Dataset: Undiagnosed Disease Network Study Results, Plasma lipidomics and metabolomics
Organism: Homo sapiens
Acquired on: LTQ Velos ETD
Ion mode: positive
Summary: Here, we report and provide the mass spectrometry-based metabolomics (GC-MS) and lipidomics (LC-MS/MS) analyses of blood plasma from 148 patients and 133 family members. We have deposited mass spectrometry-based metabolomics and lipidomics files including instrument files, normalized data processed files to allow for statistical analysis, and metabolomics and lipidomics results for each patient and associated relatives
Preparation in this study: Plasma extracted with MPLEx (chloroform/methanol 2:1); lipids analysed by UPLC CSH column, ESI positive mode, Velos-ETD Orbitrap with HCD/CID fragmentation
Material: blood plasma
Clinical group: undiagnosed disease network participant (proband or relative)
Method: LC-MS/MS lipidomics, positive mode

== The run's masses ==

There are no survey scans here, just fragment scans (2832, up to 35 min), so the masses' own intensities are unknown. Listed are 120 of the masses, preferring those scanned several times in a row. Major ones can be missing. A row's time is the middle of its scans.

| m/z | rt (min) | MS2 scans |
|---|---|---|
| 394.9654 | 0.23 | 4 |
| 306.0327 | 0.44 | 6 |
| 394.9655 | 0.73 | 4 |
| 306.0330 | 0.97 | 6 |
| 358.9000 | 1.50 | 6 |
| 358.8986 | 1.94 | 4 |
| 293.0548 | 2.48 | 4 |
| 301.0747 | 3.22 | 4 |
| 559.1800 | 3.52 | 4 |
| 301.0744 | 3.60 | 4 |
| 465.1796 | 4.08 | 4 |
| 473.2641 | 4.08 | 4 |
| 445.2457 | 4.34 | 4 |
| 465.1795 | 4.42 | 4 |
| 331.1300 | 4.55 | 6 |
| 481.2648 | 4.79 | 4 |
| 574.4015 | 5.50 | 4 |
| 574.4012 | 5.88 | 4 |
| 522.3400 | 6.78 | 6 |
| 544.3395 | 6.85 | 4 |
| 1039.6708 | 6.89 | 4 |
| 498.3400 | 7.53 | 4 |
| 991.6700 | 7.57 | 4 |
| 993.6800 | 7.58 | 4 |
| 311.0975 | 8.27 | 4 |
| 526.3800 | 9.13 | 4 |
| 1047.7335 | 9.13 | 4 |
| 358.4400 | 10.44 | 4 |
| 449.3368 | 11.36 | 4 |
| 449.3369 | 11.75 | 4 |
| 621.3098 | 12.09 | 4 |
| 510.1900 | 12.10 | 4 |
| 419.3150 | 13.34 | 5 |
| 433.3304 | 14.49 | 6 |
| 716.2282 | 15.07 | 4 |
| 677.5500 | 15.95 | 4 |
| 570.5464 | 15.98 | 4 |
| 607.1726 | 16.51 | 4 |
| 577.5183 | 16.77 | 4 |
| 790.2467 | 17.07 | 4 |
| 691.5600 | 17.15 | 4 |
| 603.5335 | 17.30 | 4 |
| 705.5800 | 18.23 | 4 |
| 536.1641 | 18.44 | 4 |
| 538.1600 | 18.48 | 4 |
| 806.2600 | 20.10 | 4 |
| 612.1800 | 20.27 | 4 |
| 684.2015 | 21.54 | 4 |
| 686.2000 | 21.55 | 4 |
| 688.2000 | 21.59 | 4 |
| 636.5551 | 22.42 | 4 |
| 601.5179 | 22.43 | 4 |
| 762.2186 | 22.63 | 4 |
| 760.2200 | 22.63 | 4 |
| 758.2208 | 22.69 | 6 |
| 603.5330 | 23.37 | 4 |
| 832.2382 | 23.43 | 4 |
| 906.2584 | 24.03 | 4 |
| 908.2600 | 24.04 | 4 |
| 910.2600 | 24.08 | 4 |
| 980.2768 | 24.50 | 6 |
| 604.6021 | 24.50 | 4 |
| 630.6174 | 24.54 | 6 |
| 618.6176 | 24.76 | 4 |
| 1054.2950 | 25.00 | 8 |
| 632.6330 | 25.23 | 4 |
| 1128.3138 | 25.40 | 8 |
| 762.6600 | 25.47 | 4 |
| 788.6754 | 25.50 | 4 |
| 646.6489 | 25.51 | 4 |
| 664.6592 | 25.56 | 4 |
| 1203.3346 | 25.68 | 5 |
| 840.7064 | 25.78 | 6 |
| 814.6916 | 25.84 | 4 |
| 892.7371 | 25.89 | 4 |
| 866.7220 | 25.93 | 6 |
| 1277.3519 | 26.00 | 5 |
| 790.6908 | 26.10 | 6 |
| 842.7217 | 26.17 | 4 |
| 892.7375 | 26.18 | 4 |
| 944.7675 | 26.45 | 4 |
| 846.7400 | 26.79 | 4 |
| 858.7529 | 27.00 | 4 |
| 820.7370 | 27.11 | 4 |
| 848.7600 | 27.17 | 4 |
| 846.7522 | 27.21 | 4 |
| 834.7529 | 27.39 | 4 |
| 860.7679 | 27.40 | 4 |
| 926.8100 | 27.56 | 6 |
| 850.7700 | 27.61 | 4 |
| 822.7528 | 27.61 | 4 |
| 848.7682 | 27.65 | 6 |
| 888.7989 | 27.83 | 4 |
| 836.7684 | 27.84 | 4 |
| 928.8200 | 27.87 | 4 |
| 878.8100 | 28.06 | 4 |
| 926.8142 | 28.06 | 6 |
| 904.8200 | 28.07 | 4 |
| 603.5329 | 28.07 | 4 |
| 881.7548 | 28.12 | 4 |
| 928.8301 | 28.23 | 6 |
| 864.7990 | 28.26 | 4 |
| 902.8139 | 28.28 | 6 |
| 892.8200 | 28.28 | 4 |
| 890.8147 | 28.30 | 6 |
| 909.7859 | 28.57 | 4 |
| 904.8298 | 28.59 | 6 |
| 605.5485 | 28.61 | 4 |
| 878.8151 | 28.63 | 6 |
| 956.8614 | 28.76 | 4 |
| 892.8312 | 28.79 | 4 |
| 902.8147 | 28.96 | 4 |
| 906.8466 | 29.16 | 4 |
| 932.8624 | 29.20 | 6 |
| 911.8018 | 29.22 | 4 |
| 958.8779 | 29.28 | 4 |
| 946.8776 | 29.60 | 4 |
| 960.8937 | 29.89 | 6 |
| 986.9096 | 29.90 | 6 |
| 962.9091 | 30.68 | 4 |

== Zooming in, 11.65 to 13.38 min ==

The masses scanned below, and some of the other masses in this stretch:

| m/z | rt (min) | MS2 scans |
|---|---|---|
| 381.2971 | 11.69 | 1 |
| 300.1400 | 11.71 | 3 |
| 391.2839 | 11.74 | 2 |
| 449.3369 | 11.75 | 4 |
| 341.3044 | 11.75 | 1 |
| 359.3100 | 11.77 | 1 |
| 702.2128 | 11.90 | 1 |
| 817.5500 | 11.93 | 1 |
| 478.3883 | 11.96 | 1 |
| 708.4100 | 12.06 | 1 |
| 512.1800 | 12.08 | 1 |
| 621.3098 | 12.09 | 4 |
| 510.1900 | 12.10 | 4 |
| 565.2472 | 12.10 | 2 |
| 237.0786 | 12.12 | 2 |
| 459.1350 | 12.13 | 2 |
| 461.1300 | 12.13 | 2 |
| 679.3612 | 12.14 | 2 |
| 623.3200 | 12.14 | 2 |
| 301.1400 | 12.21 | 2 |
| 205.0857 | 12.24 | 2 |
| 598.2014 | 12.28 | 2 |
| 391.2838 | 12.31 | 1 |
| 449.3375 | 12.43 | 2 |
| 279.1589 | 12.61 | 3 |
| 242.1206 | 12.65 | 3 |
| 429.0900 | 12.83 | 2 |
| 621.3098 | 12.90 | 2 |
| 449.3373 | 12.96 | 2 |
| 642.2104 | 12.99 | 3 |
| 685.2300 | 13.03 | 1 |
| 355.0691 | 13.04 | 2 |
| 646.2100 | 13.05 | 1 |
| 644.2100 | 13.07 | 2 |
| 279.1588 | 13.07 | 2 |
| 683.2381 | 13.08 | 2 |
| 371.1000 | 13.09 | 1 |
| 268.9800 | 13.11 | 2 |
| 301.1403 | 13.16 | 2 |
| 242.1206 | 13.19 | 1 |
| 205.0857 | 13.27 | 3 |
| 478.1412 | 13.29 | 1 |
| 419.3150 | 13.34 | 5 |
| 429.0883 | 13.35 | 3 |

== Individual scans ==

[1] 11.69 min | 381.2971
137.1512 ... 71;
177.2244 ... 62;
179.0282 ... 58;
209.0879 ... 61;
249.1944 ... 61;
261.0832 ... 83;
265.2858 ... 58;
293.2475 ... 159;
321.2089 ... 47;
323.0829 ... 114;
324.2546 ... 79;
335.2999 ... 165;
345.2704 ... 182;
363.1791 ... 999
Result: Ion formula probably C21H42NaO4+. This ion alone may not settle the call. Much of the strong signal is not assigned to this ion.

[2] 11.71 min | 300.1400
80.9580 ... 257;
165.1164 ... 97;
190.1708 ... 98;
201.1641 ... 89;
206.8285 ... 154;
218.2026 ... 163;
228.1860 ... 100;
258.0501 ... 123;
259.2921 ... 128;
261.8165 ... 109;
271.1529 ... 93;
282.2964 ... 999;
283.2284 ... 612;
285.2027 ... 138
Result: Ion formula probably C10H18N7O4+. This scan alone may not settle the call. Much of the strong signal is not assigned to this ion.

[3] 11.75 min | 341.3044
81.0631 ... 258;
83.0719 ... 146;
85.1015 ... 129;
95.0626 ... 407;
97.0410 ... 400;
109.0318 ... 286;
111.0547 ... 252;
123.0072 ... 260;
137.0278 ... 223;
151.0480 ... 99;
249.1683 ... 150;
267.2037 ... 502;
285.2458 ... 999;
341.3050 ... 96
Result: Ion formula probably C21H41O3+. Much of the strong signal is not assigned to this ion.

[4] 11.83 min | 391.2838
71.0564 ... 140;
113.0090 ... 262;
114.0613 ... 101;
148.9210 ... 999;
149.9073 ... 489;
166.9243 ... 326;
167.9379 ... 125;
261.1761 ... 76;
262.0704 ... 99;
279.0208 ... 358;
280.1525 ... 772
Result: Ion formula probably C24H39O4+. This scan alone may not settle the call. Much of the strong signal is not assigned to this ion.

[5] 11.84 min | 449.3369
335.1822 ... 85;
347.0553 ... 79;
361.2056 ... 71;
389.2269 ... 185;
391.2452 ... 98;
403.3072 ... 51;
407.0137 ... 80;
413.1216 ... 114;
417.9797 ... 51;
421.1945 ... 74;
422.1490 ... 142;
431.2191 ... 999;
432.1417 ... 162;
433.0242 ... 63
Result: Ion formula probably C26H45N2O4+. This scan alone may not settle the call. Much of the strong signal is not assigned to this ion.

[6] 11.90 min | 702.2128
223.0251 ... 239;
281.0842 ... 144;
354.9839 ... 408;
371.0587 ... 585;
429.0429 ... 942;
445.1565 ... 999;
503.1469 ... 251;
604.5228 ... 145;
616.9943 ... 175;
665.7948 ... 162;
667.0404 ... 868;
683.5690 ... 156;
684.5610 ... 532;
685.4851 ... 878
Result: Likely siloxane background ion. This scan alone may not settle the call.

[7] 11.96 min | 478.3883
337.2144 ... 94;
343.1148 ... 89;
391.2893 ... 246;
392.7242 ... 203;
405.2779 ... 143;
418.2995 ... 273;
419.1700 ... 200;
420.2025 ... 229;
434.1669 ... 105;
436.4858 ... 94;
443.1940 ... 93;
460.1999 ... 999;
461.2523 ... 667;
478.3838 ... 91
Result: Ion formula probably C29H52NO4+. This scan alone may not settle the call. Much of the strong signal is not assigned to this ion.

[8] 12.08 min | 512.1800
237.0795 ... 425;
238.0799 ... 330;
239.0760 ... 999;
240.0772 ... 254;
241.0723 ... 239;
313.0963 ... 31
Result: Unassigned.

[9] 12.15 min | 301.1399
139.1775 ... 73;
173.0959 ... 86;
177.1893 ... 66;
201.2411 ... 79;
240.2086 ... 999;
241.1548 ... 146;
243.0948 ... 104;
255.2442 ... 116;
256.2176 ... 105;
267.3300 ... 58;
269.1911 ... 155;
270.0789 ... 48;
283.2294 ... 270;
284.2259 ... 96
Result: Ion formula probably C16H22NaO4+. This scan alone may not settle the call. Much of the strong signal is not assigned to this ion.

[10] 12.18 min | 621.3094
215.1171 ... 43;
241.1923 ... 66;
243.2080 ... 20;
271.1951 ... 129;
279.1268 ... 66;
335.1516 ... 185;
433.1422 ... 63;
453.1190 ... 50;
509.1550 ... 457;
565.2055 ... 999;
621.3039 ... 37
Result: The ion is C33H51O7P2+. This scan alone may not settle the call. Much of the strong signal is not assigned to this ion.

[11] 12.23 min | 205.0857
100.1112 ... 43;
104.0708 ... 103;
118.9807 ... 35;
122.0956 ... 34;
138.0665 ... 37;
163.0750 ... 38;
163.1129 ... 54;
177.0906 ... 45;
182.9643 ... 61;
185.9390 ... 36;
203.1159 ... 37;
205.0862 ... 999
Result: Ion formula probably C12H13O3+. This scan alone may not settle the call.

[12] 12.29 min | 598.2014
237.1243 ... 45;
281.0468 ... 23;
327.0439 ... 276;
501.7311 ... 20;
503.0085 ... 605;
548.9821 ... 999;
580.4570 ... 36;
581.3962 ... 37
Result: Likely siloxane background ion. This scan alone may not settle the call.

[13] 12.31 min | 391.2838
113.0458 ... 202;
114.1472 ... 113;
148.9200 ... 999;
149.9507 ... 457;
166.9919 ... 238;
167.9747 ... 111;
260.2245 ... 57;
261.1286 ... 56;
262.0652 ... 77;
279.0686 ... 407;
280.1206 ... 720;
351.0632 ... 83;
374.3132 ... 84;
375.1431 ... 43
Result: Ion formula probably C24H39O4+. This scan alone may not settle the call. Much of the strong signal is not assigned to this ion.

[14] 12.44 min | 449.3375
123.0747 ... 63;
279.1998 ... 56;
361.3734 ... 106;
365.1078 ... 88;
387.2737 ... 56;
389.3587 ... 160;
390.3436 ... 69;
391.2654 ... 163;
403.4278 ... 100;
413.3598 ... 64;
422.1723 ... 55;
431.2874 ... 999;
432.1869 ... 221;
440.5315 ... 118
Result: Ion formula probably C26H45N2O4+. This scan alone may not settle the call. Much of the strong signal is not assigned to this ion.

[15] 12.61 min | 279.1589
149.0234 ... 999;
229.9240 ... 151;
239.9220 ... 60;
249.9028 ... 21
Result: Likely formula C16H22O4 ([M+H]+, ion C16H23O4+). Likely class: Benzene and substituted derivatives. This scan alone may not settle the call.
Ranked candidates for C16H22O4 [M+H]+:
- Dibutyl phthalate, CCCCOC(=O)c1ccccc1C(=O)OCCCC (0.29)
- Diisobutyl phthalate, CC(C)COC(=O)c1ccccc1C(=O)OCC(C)C (0.09)
- MEHP, CCCCC(CC)COC(=O)c1ccccc1C(=O)O (0.06)
- Octyl hydrogen phthalate, CCCCCCCCOC(=O)c1ccccc1C(=O)O (0.04)
- none of these (0.52)
Annotated peaks:
- m/z 149.0234 C8H5O3+

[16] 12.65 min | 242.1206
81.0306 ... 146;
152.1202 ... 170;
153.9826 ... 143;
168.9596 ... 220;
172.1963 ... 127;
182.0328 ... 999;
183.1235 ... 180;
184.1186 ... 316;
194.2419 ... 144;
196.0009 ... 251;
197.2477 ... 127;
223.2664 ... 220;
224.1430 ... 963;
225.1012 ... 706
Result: Ion formula probably C12H20NO2S+. This scan alone may not settle the call. Much of the strong signal is not assigned to this ion.

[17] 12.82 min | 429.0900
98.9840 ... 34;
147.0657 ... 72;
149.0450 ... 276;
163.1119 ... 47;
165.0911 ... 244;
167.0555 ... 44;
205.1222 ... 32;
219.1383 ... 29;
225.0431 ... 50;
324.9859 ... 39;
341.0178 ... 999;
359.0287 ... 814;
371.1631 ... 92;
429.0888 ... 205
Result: Likely siloxane background ion.

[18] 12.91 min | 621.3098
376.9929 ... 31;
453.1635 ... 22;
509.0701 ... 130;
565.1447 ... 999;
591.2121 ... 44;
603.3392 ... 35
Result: The ion is C33H51O7P2+. This scan alone may not settle the call. Much of the strong signal is not assigned to this ion.

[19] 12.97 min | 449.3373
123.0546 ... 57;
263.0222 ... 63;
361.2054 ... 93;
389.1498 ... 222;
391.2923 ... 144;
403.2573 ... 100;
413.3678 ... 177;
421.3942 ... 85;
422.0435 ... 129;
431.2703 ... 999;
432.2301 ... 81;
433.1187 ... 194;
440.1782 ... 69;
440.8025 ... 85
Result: Ion formula probably C26H45N2O4+. This scan alone may not settle the call. Much of the strong signal is not assigned to this ion.

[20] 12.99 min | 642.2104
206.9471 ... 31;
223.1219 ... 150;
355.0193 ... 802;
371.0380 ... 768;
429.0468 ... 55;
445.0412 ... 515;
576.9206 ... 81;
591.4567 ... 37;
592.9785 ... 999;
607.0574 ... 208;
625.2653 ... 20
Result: Likely siloxane background ion. This scan alone may not settle the call.

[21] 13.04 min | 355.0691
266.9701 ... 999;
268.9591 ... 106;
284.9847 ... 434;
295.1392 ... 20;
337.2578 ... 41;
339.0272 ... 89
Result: Likely inorganic or metal-containing ion.

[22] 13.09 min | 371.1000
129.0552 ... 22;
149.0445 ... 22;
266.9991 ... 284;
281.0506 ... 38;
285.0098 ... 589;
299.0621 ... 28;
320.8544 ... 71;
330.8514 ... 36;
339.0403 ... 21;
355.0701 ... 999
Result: Likely siloxane background ion. This scan alone may not settle the call.

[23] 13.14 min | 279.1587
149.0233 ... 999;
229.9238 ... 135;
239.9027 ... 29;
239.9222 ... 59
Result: Likely formula C16H22O4 ([M+H]+, ion C16H23O4+). Likely class: Benzene and substituted derivatives.
Annotated peaks:
- m/z 149.0233 C8H5O3+

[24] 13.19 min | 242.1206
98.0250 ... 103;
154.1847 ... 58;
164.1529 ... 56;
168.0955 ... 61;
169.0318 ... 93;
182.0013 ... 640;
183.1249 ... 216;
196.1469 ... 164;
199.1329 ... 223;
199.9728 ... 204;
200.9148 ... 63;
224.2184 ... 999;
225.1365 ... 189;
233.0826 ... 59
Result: Ion formula probably C12H20NO2S+. This scan alone may not settle the call. Much of the strong signal is not assigned to this ion.

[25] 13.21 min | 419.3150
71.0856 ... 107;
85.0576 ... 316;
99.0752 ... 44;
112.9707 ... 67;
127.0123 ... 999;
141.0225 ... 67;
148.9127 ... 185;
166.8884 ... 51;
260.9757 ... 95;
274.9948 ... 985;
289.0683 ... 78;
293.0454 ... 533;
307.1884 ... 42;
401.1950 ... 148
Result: The ion is C26H43O4+. This scan alone may not settle the call. Much of the strong signal is not assigned to this ion.

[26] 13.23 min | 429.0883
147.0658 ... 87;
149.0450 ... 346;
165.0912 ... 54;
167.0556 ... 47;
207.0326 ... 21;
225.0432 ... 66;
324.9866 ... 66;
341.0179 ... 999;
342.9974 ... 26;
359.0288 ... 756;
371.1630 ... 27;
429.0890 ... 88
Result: Likely siloxane background ion.

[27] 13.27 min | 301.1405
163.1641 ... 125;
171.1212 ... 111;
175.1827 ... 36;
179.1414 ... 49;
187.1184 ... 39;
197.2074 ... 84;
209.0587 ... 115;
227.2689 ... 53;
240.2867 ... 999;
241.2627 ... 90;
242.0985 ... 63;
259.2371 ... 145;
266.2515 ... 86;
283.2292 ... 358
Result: The ion is C16H22NaO4+. This ion alone may not settle the call. Much of the strong signal is not assigned to this ion.

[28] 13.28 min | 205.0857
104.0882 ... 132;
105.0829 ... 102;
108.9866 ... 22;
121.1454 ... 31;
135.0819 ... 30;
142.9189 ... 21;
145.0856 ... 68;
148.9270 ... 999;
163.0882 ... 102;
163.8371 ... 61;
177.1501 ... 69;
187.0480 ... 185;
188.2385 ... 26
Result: Ion formula probably C12H13O3+. This scan alone may not settle the call. Much of the strong signal is not assigned to this ion.

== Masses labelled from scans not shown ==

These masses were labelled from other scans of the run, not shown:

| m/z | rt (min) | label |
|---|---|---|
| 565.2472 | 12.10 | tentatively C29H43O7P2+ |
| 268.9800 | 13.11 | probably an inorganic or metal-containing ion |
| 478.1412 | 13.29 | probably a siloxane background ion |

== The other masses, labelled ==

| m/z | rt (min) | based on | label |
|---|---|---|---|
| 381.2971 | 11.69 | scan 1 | tentatively C21H42NaO4+ (the spectrum may be mixed) |
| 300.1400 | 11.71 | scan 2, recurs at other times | tentatively C10H18N7O4+ (the spectrum may be mixed) (perhaps background, or a peak's tail) |
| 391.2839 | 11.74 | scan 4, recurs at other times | tentatively C24H39O4+ (the spectrum may be mixed) (perhaps background, or a peak's tail) |
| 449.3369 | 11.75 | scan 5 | tentatively C26H45N2O4+ (the spectrum may be mixed) |
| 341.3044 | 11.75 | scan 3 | tentatively C21H41O3+ (the spectrum may be mixed) |
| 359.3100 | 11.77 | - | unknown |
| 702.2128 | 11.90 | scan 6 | probably a siloxane background ion |
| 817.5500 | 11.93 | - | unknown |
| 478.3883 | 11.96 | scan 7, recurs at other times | tentatively C29H52NO4+ (the spectrum may be mixed) (perhaps background, or a peak's tail) |
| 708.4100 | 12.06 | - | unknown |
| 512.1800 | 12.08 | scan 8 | unknown |
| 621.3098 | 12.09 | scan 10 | probably C33H51O7P2+ (the spectrum may be mixed) |
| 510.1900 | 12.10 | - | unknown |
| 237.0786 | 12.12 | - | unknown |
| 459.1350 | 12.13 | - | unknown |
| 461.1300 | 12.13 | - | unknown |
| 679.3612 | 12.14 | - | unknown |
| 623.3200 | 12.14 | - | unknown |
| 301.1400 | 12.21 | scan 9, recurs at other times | tentatively C16H22NaO4+ (the spectrum may be mixed) (perhaps background, or a peak's tail) |
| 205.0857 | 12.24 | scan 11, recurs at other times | tentatively C12H13O3+ (perhaps background, or a peak's tail) |
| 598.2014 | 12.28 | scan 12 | probably a siloxane background ion |
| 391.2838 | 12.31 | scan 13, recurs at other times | tentatively C24H39O4+ (the spectrum may be mixed) (perhaps background, or a peak's tail) |
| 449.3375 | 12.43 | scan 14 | tentatively C26H45N2O4+ (the spectrum may be mixed) |
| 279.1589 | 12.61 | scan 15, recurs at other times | probably C16H22O4 [M+H]+ (perhaps background, or a peak's tail) |
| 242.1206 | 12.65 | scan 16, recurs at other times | tentatively C12H20NO2S+ (the spectrum may be mixed) (perhaps background, or a peak's tail) |
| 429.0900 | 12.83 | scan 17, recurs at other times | probably a siloxane background ion (perhaps background, or a peak's tail) |
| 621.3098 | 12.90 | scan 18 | probably C33H51O7P2+ (the spectrum may be mixed) |
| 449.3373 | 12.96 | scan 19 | tentatively C26H45N2O4+ (the spectrum may be mixed) |
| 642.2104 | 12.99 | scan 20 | probably a siloxane background ion |
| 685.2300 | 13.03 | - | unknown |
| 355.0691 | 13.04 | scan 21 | probably an inorganic or metal-containing ion |
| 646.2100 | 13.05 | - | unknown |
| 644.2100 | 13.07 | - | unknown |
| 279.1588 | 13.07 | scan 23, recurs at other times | probably C16H22O4 [M+H]+ (perhaps background, or a peak's tail) |
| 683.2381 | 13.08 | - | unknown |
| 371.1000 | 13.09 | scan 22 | probably a siloxane background ion |
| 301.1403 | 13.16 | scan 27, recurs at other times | probably C16H22NaO4+ (the spectrum may be mixed) (perhaps background, or a peak's tail) |
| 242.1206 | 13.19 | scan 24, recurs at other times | tentatively C12H20NO2S+ (the spectrum may be mixed) (perhaps background, or a peak's tail) |
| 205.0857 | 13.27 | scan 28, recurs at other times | tentatively C12H13O3+ (the spectrum may be mixed) (perhaps background, or a peak's tail) |
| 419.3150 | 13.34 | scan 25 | probably C26H43O4+ (the spectrum may be mixed) |
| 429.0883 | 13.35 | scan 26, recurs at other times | probably a siloxane background ion (perhaps background, or a peak's tail) |